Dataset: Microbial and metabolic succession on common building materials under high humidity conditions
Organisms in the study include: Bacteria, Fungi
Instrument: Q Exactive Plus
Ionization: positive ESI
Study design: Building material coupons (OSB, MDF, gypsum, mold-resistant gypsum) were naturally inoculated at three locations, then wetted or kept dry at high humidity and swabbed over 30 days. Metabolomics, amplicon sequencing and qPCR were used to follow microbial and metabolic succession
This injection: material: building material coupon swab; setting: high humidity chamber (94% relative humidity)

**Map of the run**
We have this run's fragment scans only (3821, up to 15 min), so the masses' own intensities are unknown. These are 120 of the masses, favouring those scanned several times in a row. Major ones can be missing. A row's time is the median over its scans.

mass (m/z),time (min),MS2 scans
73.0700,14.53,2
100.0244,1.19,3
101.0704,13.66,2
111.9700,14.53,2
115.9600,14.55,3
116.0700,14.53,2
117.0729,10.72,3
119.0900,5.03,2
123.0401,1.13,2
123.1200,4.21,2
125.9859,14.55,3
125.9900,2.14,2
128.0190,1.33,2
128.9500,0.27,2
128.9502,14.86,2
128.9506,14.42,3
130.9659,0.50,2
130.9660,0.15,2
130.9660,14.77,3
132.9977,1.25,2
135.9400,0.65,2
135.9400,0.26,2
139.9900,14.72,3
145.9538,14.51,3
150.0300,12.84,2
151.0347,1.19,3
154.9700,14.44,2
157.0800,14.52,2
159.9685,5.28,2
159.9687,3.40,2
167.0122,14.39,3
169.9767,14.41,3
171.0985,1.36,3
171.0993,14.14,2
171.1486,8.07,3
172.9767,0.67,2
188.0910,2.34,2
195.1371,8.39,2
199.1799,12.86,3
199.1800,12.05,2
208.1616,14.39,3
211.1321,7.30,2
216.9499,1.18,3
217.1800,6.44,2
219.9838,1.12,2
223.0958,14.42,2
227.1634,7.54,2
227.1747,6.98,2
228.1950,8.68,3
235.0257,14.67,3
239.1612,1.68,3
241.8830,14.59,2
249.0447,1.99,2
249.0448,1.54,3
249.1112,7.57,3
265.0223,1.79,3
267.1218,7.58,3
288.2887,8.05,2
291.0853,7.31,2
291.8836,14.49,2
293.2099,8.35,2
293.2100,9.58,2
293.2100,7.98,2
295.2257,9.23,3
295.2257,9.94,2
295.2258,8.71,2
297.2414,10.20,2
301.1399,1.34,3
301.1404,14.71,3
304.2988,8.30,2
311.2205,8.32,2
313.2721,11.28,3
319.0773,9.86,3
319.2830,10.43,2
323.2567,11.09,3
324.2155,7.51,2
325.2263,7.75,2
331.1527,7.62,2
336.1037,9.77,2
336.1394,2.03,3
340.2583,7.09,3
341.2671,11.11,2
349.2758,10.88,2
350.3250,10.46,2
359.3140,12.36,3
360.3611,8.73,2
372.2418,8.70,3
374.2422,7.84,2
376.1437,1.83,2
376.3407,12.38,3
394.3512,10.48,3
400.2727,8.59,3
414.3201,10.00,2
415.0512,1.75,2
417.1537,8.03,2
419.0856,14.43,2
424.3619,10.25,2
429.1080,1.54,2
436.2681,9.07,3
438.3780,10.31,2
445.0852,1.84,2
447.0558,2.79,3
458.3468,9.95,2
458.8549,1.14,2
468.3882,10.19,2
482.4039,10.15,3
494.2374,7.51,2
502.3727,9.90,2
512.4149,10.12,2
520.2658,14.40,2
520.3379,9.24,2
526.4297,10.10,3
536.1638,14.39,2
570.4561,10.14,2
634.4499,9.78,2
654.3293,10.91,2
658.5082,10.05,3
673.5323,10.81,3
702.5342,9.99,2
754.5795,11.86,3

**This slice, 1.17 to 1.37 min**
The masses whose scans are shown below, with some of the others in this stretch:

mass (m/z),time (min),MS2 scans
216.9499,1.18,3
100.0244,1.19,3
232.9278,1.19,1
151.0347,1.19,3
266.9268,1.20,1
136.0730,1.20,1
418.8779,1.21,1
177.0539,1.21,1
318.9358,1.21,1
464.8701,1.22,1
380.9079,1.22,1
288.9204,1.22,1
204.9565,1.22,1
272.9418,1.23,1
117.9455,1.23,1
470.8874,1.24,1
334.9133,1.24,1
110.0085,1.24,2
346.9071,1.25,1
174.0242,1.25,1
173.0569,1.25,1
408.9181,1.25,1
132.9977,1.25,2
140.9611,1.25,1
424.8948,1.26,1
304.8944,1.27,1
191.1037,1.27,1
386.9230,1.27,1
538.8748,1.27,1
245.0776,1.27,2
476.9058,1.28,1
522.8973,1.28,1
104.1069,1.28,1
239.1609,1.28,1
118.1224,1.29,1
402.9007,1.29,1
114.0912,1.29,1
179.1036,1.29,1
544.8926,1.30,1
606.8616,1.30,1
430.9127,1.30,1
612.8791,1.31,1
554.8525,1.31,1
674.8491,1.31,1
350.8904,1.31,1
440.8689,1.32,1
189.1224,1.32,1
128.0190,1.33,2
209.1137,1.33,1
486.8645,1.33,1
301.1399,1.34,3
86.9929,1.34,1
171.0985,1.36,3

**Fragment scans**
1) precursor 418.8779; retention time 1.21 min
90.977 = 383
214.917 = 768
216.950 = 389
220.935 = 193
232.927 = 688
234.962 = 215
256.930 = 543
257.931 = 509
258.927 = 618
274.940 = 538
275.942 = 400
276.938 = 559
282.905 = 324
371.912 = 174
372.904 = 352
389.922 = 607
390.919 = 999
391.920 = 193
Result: Reads as inorganic or metal-containing ion.

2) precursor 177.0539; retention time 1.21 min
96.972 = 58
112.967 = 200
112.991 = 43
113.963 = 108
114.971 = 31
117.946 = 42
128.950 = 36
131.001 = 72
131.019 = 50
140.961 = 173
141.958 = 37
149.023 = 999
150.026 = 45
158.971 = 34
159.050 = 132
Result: Tentatively Monoethyl phthalate, CCOC(=O)c1ccccc1C(=O)O (C10H10O4, [M+H-H2O]+).
Ranked candidates for C10H10O4 [M+H-H2O]+:
- 60% Monoethyl phthalate, CCOC(=O)c1ccccc1C(=O)O
- 40% other
Peak assignments:
- 149.023 C8H5O3+

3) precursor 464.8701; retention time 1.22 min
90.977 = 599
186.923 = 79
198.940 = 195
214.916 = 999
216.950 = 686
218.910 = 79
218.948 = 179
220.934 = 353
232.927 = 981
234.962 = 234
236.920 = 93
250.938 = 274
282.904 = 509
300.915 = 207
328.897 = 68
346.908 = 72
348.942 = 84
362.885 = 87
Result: Reads as inorganic or metal-containing ion.

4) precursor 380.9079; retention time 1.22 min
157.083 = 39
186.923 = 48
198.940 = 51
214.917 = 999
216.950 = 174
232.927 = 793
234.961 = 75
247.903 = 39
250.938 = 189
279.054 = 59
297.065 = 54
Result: Reads as inorganic or metal-containing ion.

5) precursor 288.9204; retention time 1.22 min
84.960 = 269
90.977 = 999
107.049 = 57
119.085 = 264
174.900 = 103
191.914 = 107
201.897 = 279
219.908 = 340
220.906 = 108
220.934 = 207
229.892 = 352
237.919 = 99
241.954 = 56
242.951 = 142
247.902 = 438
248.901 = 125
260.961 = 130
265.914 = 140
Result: Reads as inorganic or metal-containing ion.

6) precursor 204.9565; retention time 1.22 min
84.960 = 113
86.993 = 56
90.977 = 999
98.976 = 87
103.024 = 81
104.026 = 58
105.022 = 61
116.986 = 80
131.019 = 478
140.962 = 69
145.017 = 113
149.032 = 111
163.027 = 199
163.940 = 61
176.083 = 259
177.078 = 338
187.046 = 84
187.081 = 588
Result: Reads as inorganic or metal-containing ion. A better scan would help confirm this.

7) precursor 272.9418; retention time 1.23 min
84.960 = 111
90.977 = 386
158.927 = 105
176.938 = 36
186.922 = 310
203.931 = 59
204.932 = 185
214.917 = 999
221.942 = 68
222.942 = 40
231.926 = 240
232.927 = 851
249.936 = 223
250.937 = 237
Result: Reads as inorganic or metal-containing ion.

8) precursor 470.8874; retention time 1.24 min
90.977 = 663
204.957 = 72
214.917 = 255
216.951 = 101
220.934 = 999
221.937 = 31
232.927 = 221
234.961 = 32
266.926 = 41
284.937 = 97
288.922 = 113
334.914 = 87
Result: Reads as inorganic or metal-containing ion.

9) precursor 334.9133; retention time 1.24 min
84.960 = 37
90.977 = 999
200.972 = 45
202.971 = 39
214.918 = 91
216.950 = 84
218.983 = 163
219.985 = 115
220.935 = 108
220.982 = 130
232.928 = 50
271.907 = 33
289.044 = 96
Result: Reads as inorganic or metal-containing ion.

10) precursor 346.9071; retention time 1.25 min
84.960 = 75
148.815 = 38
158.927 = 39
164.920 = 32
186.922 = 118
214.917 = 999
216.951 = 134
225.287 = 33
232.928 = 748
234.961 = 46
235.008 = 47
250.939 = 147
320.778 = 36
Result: Reads as inorganic or metal-containing ion.

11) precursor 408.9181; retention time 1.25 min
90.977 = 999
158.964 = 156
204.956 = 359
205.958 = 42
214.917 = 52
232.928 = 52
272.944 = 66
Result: Reads as inorganic or metal-containing ion.

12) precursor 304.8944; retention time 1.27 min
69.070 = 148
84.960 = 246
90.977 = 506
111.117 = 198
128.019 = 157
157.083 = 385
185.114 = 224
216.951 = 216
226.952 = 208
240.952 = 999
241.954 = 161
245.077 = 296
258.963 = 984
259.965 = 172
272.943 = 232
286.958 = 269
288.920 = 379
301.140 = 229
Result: Reads as inorganic or metal-containing ion.

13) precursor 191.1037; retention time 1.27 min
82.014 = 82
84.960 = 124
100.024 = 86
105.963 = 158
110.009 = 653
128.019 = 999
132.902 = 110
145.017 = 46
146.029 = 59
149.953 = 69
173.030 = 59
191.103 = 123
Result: Ion formula C10H16NaO2+; adduct and structure open. Another ion of the same compound would help confirm this. Some main peaks are unassigned, so the spectrum may be mixed.

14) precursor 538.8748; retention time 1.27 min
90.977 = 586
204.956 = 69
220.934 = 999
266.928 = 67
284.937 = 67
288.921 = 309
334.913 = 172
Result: Reads as inorganic or metal-containing ion.

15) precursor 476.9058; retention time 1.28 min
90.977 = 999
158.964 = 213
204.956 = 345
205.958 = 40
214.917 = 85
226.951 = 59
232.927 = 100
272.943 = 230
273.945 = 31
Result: Reads as inorganic or metal-containing ion.

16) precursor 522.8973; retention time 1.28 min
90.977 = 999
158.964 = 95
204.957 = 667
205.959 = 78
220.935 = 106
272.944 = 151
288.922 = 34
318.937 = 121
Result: Reads as inorganic or metal-containing ion.

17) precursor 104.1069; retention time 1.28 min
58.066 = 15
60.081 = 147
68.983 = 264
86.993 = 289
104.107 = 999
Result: Ion formula C5H14NO+; adduct and structure open.

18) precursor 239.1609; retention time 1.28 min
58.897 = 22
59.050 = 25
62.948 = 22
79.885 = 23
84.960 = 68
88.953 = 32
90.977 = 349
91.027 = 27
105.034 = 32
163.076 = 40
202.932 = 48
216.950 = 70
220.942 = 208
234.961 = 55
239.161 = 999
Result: Best ion formula, uncertain: C12H24NaO3+. This spectrum alone may not be enough to confirm it.

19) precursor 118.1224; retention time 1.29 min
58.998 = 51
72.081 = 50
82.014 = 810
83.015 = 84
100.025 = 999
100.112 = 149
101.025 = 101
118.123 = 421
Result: Ion formula C6H16NO+; adduct and structure open. Some main peaks are unassigned, so the spectrum may be mixed.

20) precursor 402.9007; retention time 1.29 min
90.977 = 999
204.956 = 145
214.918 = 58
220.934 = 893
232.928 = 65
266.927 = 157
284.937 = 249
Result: Reads as inorganic or metal-containing ion.

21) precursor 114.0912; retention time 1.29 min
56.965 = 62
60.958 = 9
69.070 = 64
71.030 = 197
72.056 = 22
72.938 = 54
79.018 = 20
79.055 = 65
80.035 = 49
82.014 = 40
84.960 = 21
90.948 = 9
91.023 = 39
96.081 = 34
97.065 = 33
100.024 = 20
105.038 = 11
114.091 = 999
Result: Best ion formula, uncertain: C6H12NO+.

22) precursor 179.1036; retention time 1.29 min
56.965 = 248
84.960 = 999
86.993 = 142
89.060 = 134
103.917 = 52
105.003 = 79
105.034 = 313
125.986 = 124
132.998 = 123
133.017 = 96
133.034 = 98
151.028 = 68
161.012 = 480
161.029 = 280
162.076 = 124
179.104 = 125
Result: Ion formula C9H16NaO2+; adduct and structure open. Another ion of the same compound would help confirm this. Some main peaks are unassigned, so the spectrum may be mixed.

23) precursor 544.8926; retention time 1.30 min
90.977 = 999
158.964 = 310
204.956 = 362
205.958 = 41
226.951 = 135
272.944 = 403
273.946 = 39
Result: Reads as inorganic or metal-containing ion.

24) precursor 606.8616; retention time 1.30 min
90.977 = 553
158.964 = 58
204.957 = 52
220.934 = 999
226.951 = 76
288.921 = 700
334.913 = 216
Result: Reads as inorganic or metal-containing ion.

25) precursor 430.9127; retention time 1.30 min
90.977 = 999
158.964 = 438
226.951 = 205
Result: Reads as salt cluster ion.

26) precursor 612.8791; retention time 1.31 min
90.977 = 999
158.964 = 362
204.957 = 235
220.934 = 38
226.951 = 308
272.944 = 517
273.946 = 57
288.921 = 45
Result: Reads as inorganic or metal-containing ion.

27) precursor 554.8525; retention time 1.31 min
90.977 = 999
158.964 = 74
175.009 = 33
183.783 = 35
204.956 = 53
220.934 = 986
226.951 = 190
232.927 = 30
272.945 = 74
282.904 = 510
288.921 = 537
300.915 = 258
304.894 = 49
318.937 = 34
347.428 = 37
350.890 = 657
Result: Reads as inorganic or metal-containing ion.

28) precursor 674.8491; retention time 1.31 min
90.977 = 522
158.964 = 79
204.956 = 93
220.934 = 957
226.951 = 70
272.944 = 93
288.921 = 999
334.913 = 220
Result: Reads as inorganic or metal-containing ion.

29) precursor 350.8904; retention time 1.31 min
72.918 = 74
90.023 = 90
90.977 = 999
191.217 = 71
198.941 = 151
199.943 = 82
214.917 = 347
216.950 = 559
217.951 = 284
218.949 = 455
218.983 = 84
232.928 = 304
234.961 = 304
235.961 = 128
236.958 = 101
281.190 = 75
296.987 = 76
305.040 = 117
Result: Reads as inorganic or metal-containing ion.

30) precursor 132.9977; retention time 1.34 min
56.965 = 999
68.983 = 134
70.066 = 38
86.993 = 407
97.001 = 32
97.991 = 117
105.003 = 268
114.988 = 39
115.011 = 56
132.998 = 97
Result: Probably not a sample metabolite as such: magnesium adduct ion, MgC2H5O5+.

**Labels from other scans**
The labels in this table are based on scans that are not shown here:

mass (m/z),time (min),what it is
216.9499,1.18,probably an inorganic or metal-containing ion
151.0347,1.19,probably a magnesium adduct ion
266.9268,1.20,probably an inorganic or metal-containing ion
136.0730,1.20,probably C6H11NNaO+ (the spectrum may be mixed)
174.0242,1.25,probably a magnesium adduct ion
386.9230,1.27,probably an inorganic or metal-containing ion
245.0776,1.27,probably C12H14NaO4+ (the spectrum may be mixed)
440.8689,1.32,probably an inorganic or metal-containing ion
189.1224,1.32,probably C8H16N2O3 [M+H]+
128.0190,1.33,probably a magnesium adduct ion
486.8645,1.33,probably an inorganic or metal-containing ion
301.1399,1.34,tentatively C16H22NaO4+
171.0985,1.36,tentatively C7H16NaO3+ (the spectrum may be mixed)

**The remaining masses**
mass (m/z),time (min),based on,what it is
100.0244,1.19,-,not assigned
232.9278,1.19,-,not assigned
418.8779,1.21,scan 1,probably an inorganic or metal-containing ion
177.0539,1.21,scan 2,"tentatively Monoethyl phthalate, C10H10O4 [M+H-H2O]+, usually a lab contaminant"
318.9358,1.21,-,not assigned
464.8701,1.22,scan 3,probably an inorganic or metal-containing ion
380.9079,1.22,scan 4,probably an inorganic or metal-containing ion
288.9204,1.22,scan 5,probably an inorganic or metal-containing ion
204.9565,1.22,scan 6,probably an inorganic or metal-containing ion
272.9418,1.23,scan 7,probably an inorganic or metal-containing ion
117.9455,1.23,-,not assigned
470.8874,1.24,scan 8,probably an inorganic or metal-containing ion
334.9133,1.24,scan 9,probably an inorganic or metal-containing ion
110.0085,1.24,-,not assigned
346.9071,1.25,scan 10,probably an inorganic or metal-containing ion
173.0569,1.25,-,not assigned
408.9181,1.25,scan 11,probably an inorganic or metal-containing ion
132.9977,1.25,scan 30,probably a magnesium adduct ion
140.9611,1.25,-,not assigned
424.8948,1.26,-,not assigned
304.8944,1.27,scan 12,probably an inorganic or metal-containing ion
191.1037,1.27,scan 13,probably C10H16NaO2+ (the spectrum may be mixed)
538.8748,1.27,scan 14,probably an inorganic or metal-containing ion
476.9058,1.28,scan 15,probably an inorganic or metal-containing ion
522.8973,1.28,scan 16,probably an inorganic or metal-containing ion
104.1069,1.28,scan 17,probably C5H14NO+
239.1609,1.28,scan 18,tentatively C12H24NaO3+
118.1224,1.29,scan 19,probably C6H16NO+ (the spectrum may be mixed)
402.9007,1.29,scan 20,probably an inorganic or metal-containing ion
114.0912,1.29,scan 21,tentatively C6H12NO+
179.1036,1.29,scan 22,probably C9H16NaO2+ (the spectrum may be mixed)
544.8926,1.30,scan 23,probably an inorganic or metal-containing ion
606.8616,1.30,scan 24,probably an inorganic or metal-containing ion
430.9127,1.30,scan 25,probably a salt cluster ion
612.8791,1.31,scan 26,probably an inorganic or metal-containing ion
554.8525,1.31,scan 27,probably an inorganic or metal-containing ion
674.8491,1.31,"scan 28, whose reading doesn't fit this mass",not assigned
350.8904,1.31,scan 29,probably an inorganic or metal-containing ion
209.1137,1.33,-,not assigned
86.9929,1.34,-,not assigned